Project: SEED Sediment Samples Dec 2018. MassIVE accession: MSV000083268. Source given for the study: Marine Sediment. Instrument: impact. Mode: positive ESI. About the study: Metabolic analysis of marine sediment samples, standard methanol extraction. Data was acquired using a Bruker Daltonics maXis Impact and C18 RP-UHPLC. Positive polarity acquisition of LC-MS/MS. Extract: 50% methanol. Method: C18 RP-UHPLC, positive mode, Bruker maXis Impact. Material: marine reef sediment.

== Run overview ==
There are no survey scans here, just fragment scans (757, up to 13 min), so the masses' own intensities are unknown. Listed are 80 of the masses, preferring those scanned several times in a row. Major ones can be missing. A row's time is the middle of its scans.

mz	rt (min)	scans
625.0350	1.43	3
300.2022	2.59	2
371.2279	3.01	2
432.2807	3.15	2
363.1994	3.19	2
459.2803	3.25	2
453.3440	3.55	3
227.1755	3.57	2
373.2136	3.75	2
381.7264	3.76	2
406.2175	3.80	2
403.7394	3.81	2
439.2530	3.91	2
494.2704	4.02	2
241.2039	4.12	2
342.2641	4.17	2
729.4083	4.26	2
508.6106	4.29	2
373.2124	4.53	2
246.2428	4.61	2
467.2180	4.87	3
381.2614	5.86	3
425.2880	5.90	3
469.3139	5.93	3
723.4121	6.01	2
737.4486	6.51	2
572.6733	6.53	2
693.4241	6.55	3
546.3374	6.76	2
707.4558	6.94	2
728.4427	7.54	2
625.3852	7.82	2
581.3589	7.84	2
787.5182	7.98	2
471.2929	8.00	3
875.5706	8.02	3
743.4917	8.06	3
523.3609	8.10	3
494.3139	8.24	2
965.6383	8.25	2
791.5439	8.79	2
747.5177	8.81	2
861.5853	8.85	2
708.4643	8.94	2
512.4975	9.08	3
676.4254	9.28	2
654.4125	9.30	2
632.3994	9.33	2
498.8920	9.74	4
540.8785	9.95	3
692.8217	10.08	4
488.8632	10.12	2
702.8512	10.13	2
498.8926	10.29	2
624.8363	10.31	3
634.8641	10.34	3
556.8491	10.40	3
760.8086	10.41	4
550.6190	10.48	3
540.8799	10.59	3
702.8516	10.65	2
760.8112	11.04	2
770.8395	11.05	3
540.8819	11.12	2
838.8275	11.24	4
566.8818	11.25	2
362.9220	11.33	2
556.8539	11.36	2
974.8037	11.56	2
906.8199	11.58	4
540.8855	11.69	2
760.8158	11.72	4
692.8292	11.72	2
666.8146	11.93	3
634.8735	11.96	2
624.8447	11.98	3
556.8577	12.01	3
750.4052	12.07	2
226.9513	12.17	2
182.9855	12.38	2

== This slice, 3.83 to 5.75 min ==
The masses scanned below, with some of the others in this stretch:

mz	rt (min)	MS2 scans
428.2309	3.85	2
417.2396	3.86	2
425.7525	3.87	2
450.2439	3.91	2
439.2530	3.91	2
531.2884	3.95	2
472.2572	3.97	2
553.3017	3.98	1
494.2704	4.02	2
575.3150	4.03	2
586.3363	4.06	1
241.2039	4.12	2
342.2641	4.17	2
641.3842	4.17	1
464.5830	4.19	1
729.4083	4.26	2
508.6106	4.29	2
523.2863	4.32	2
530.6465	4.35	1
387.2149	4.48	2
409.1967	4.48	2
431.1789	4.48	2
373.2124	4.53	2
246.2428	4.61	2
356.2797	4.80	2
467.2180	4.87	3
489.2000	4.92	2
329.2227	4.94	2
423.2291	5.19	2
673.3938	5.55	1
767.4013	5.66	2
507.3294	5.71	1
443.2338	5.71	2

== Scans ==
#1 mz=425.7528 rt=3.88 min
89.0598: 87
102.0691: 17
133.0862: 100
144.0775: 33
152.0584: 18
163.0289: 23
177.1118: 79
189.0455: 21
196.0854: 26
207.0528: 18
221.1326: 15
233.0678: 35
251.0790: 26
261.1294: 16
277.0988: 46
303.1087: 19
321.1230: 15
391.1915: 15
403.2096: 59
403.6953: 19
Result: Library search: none. No formula scored well. Low-mass fragments fit 133.0862 C6H13O3+, 89.0598 C4H9O2+. Commonly read as 133.0862 (polyethylene glycol unit), 89.0598 (polyethylene glycol unit), though other structures fit.

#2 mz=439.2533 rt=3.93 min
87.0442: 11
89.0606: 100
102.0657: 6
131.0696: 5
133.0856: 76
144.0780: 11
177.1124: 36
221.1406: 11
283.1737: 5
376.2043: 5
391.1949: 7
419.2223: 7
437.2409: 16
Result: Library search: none. No formula scored well. Low-mass fragments fit 133.0856 C6H13O3+, 102.0657 C3H8N3O+, 87.0442 C4H7O2+. Commonly read as 133.0856 (polyethylene glycol unit), though other structures fit.

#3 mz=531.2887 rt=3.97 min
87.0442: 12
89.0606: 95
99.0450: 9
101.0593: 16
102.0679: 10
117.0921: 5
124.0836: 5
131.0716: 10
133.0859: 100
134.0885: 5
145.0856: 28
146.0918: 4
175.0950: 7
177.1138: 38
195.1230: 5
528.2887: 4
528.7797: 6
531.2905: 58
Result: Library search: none. No formula scored well. Low-mass fragments fit 145.0856 C7H13O3+, 133.0859 C6H13O3+, 101.0593 C5H9O2+, 87.0442 C4H7O2+. Commonly read as 133.0859 (polyethylene glycol unit), though other structures fit.

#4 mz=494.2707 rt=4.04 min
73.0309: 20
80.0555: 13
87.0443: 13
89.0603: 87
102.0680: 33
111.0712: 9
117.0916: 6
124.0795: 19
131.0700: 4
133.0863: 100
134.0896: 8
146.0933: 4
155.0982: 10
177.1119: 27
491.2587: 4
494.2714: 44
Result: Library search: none. No formula scored well. Low-mass fragments fit 133.0863 C6H13O3+, 87.0443 C4H7O2+. Commonly read as 133.0863 (polyethylene glycol unit), though other structures fit.

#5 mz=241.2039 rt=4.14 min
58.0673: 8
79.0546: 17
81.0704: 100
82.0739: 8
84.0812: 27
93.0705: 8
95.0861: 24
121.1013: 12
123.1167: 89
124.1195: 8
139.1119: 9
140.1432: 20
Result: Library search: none. No formula scored well. Low-mass fragments fit 140.1432 C9H18N+, 84.0812 C5H10N+. Commonly read as 84.0812 (lysine or pipecolate immonium), though other structures fit.

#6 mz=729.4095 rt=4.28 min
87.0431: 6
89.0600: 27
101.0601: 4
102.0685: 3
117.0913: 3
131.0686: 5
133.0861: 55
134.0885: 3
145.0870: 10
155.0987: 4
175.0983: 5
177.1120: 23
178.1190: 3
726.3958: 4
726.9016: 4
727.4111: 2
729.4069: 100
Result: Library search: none. No formula scored well. Low-mass fragments fit 133.0861 C6H13O3+, 117.0913 C6H13O2+, 101.0601 C5H9O2+, 89.0600 C4H9O2+. Commonly read as 133.0861 (polyethylene glycol unit), 89.0600 (polyethylene glycol unit), though other structures fit.

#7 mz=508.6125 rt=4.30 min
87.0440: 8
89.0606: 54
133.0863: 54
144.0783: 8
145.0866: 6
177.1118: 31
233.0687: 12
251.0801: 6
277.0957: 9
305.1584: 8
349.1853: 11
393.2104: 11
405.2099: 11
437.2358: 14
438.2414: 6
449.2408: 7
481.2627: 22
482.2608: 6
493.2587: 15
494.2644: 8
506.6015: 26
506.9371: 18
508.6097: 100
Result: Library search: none. No formula scored well. Low-mass fragments fit 133.0863 C6H13O3+, 87.0440 C4H7O2+. Commonly read as 133.0863 (polyethylene glycol unit), though other structures fit.

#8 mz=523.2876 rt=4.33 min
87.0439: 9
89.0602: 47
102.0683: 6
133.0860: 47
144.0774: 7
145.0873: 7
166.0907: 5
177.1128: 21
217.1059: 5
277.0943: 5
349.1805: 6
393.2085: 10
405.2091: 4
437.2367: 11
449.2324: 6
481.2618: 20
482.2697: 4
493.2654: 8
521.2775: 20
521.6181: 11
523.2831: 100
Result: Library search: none. No formula scored well. Low-mass fragments fit 133.0860 C6H13O3+, 87.0439 C4H7O2+. Commonly read as 133.0860 (polyethylene glycol unit), though other structures fit.

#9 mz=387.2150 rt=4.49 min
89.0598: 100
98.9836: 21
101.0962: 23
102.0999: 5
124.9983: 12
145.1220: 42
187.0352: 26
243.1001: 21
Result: [M+H]+ of C16H35O8P, probably bis[2-(2-butoxyethoxy)ethyl] hydrogen phosphate, CCCCOCCOCCOP(=O)(O)OCCOCCOCCCC. Confidence 0.70. Likely class: Organic phosphoric acids and derivatives.
Possible structures for C16H35O8P [M+H]+ (probability): bis[2-(2-butoxyethoxy)ethyl] hydrogen phosphate, CCCCOCCOCCOP(=O)(O)OCCOCCOCCCC, p=0.70; other, p=0.30
Peak formulas, by exact mass: 89.0598: C4H9O2+; 98.9836: H4O4P+; 101.0962: C6H13O+ (*CCOCCCC); 145.1220: C8H17O2+ (*CCOCCOCCCC)

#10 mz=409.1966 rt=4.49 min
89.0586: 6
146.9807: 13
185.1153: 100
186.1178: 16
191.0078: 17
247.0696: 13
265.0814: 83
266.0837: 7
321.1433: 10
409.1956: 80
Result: Elutes with scan 9, and together they fit one molecule, C16H35O8P, as [M+H]+ there and [M+Na]+ here. Tentatively bis[2-(2-butoxyethoxy)ethyl] hydrogen phosphate, CCCCOCCOCCOP(=O)(O)OCCOCCOCCCC (C16H35O8P, [M+Na]+). Confidence 0.69. Likely class: Organic phosphoric acids and derivatives.
Possible structures for C16H35O8P [M+Na]+ (probability): bis[2-(2-butoxyethoxy)ethyl] hydrogen phosphate, CCCCOCCOCCOP(=O)(O)OCCOCCOCCCC, p=0.69; other, p=0.31
Peak formulas, by exact mass: 89.0586: C4H9O2+; 146.9807: C2H5NaO4P+; 185.1153: C8H18NaO3+; 191.0078: C4H9NaO5P+; 247.0696: C8H17NaO5P+ (loss of C8H18O3); 265.0814: C8H19NaO6P+ (loss of C8H16O2); 321.1433: C12H27NaO6P+ (loss of C4H8O2); 409.1956: C16H35NaO8P+ (precursor)

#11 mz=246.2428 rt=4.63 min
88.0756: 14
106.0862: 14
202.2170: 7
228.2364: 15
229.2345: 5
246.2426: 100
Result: Ion formula C14H32NO2+; adduct and structure open. Confidence 1.00.
Peak formulas, by exact mass: 202.2170: C12H28NO+ (loss of C2H4O); 246.2426: C14H32NO2+ (precursor)

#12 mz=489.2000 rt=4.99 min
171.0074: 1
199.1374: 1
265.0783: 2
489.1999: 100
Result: Best ion formula, uncertain: C26H30N2NaO6+. A better scan would help confirm this. Confidence 0.79.
Peak formulas, by exact mass: 265.0783: C10H14N2NaO5+; 489.1999: C26H30N2NaO6+ (precursor)

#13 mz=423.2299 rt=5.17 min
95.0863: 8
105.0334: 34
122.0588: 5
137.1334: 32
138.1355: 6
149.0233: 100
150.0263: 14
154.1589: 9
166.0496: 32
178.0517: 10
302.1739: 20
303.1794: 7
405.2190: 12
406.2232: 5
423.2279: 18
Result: Ion C25H31N2O4+, likely [M+H]+ of C25H30N2O4; structure open. Confidence 0.90.
Peak formulas, by exact mass: 95.0863: C7H11+; 105.0334: C7H5O+; 149.0233: C8H5O3+; 154.1589: C10H20N+; 166.0496: C8H8NO3+; 302.1739: C18H24NO3+ (loss of C7H7NO); 423.2279: C25H31N2O4+ (precursor)

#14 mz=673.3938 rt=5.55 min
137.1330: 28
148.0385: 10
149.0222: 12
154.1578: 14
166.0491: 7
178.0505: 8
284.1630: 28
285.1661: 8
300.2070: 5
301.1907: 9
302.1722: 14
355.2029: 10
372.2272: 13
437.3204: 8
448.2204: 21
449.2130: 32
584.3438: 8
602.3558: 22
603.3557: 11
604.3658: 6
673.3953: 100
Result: Best ion formula, uncertain: C39H53N4O6+. Confidence 0.64.
Peak formulas, by exact mass: 137.1330: C10H17+; 148.0385: C8H6NO2+; 149.0222: C8H5O3+; 166.0491: C8H8NO3+; 178.0505: C9H8NO3+; 284.1630: C16H20N4O+•; 300.2070: C18H26N3O+; 301.1907: C18H25N2O2+; 355.2029: C24H25N3+•; 372.2272: C21H30N3O3+; 437.3204: C33H41+; 602.3558: C36H48N3O5+ (loss of C3H5NO); 673.3953: C39H53N4O6+ (precursor)

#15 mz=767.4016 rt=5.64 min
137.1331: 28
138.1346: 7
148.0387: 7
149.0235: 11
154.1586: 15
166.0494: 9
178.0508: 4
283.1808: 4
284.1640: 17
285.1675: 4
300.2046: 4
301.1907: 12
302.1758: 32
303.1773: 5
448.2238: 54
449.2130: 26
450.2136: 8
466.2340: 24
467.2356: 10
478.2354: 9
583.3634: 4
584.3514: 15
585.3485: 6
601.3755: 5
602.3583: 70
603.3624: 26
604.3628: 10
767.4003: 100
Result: Ion C44H55N4O8+, likely [M+H]+ of C44H54N4O8; structure open. Confidence 0.81.
Peak formulas, by exact mass: 137.1331: C10H17+; 148.0387: C8H6NO2+; 149.0235: C8H5O3+; 154.1586: C10H20N+; 166.0494: C8H8NO3+; 283.1808: C18H23N2O+; 284.1640: C18H22NO2+; 301.1907: C18H25N2O2+; 302.1758: C18H24NO3+; 466.2340: C26H32N3O5+; 584.3514: C41H46NO2+ (loss of C3H9N3O6); 585.3485: C40H45N2O2+ (loss of C4H10N2O6); 602.3583: C36H48N3O5+ (loss of C8H7NO3); 767.4003: C44H55N4O8+ (precursor)

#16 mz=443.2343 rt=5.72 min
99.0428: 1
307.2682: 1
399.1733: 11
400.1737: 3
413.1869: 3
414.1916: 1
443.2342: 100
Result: Ion formula C28H31N2O3+; adduct and structure open.

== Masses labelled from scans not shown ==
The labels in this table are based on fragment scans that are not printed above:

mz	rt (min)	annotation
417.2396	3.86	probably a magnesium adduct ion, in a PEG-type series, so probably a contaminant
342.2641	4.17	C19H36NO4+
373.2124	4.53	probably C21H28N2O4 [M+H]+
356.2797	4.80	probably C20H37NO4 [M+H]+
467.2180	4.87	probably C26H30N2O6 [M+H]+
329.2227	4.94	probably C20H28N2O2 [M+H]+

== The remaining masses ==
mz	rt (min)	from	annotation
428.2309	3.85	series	probably an ethoxylated polymer, in a series with steps of C2H4O
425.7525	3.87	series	probably an ethoxylated polymer, in a series with steps of C2H4O
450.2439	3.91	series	probably an ethoxylated polymer, in a series with steps of C2H4O
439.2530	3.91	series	probably an ethoxylated polymer, in a series with steps of C2H4O
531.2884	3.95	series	probably an ethoxylated polymer, in a series with steps of C2H4O
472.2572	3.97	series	probably an ethoxylated polymer, in a series with steps of C2H4O
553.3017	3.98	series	probably an ethoxylated polymer, in a series with steps of C2H4O
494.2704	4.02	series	probably an ethoxylated polymer, in a series with steps of C2H4O
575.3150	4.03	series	probably an ethoxylated polymer, in a series with steps of C2H4O
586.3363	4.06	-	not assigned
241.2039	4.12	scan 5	not assigned
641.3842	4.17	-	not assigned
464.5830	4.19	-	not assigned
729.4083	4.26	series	probably an ethoxylated polymer, in a series with steps of C2H4O
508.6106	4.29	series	probably an ethoxylated polymer, in a series with steps of C2H4O
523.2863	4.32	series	probably an ethoxylated polymer, in a series with steps of C2H4O
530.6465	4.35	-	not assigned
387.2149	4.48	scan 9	likely bis[2-(2-butoxyethoxy)ethyl] hydrogen phosphate, C16H35O8P [M+H]+, usually a lab contaminant
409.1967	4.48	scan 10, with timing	probably [M+Na]+ of the molecule that gives 387.2149 (C16H35O8P), usually a lab contaminant
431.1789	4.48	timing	probably [M+2Na-H]+ of the molecule that gives 387.2149 (C16H35O8P), usually a lab contaminant
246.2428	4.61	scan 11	C14H32NO2+
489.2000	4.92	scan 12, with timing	probably [M+Na]+ of the molecule that gives 467.2180 (C26H30N2O6)
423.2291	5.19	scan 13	probably C25H30N2O4 [M+H]+
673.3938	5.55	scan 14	tentatively C39H53N4O6+
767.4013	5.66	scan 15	probably C44H54N4O8 [M+H]+
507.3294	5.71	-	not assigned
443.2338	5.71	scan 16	probably C28H31N2O3+

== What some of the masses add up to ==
- At 4.48 min, 3 masses probably come from one molecule, likely bis[2-(2-butoxyethoxy)ethyl] hydrogen phosphate (C16H35O8P), usually a lab contaminant: 387.2149 [M+H]+, 409.1967 [M+Na]+ and 431.1789 [M+2Na-H]+.
- At 4.87 min, 2 masses probably come from one molecule, C26H30N2O6: 467.2180 [M+H]+ and 489.2000 [M+Na]+.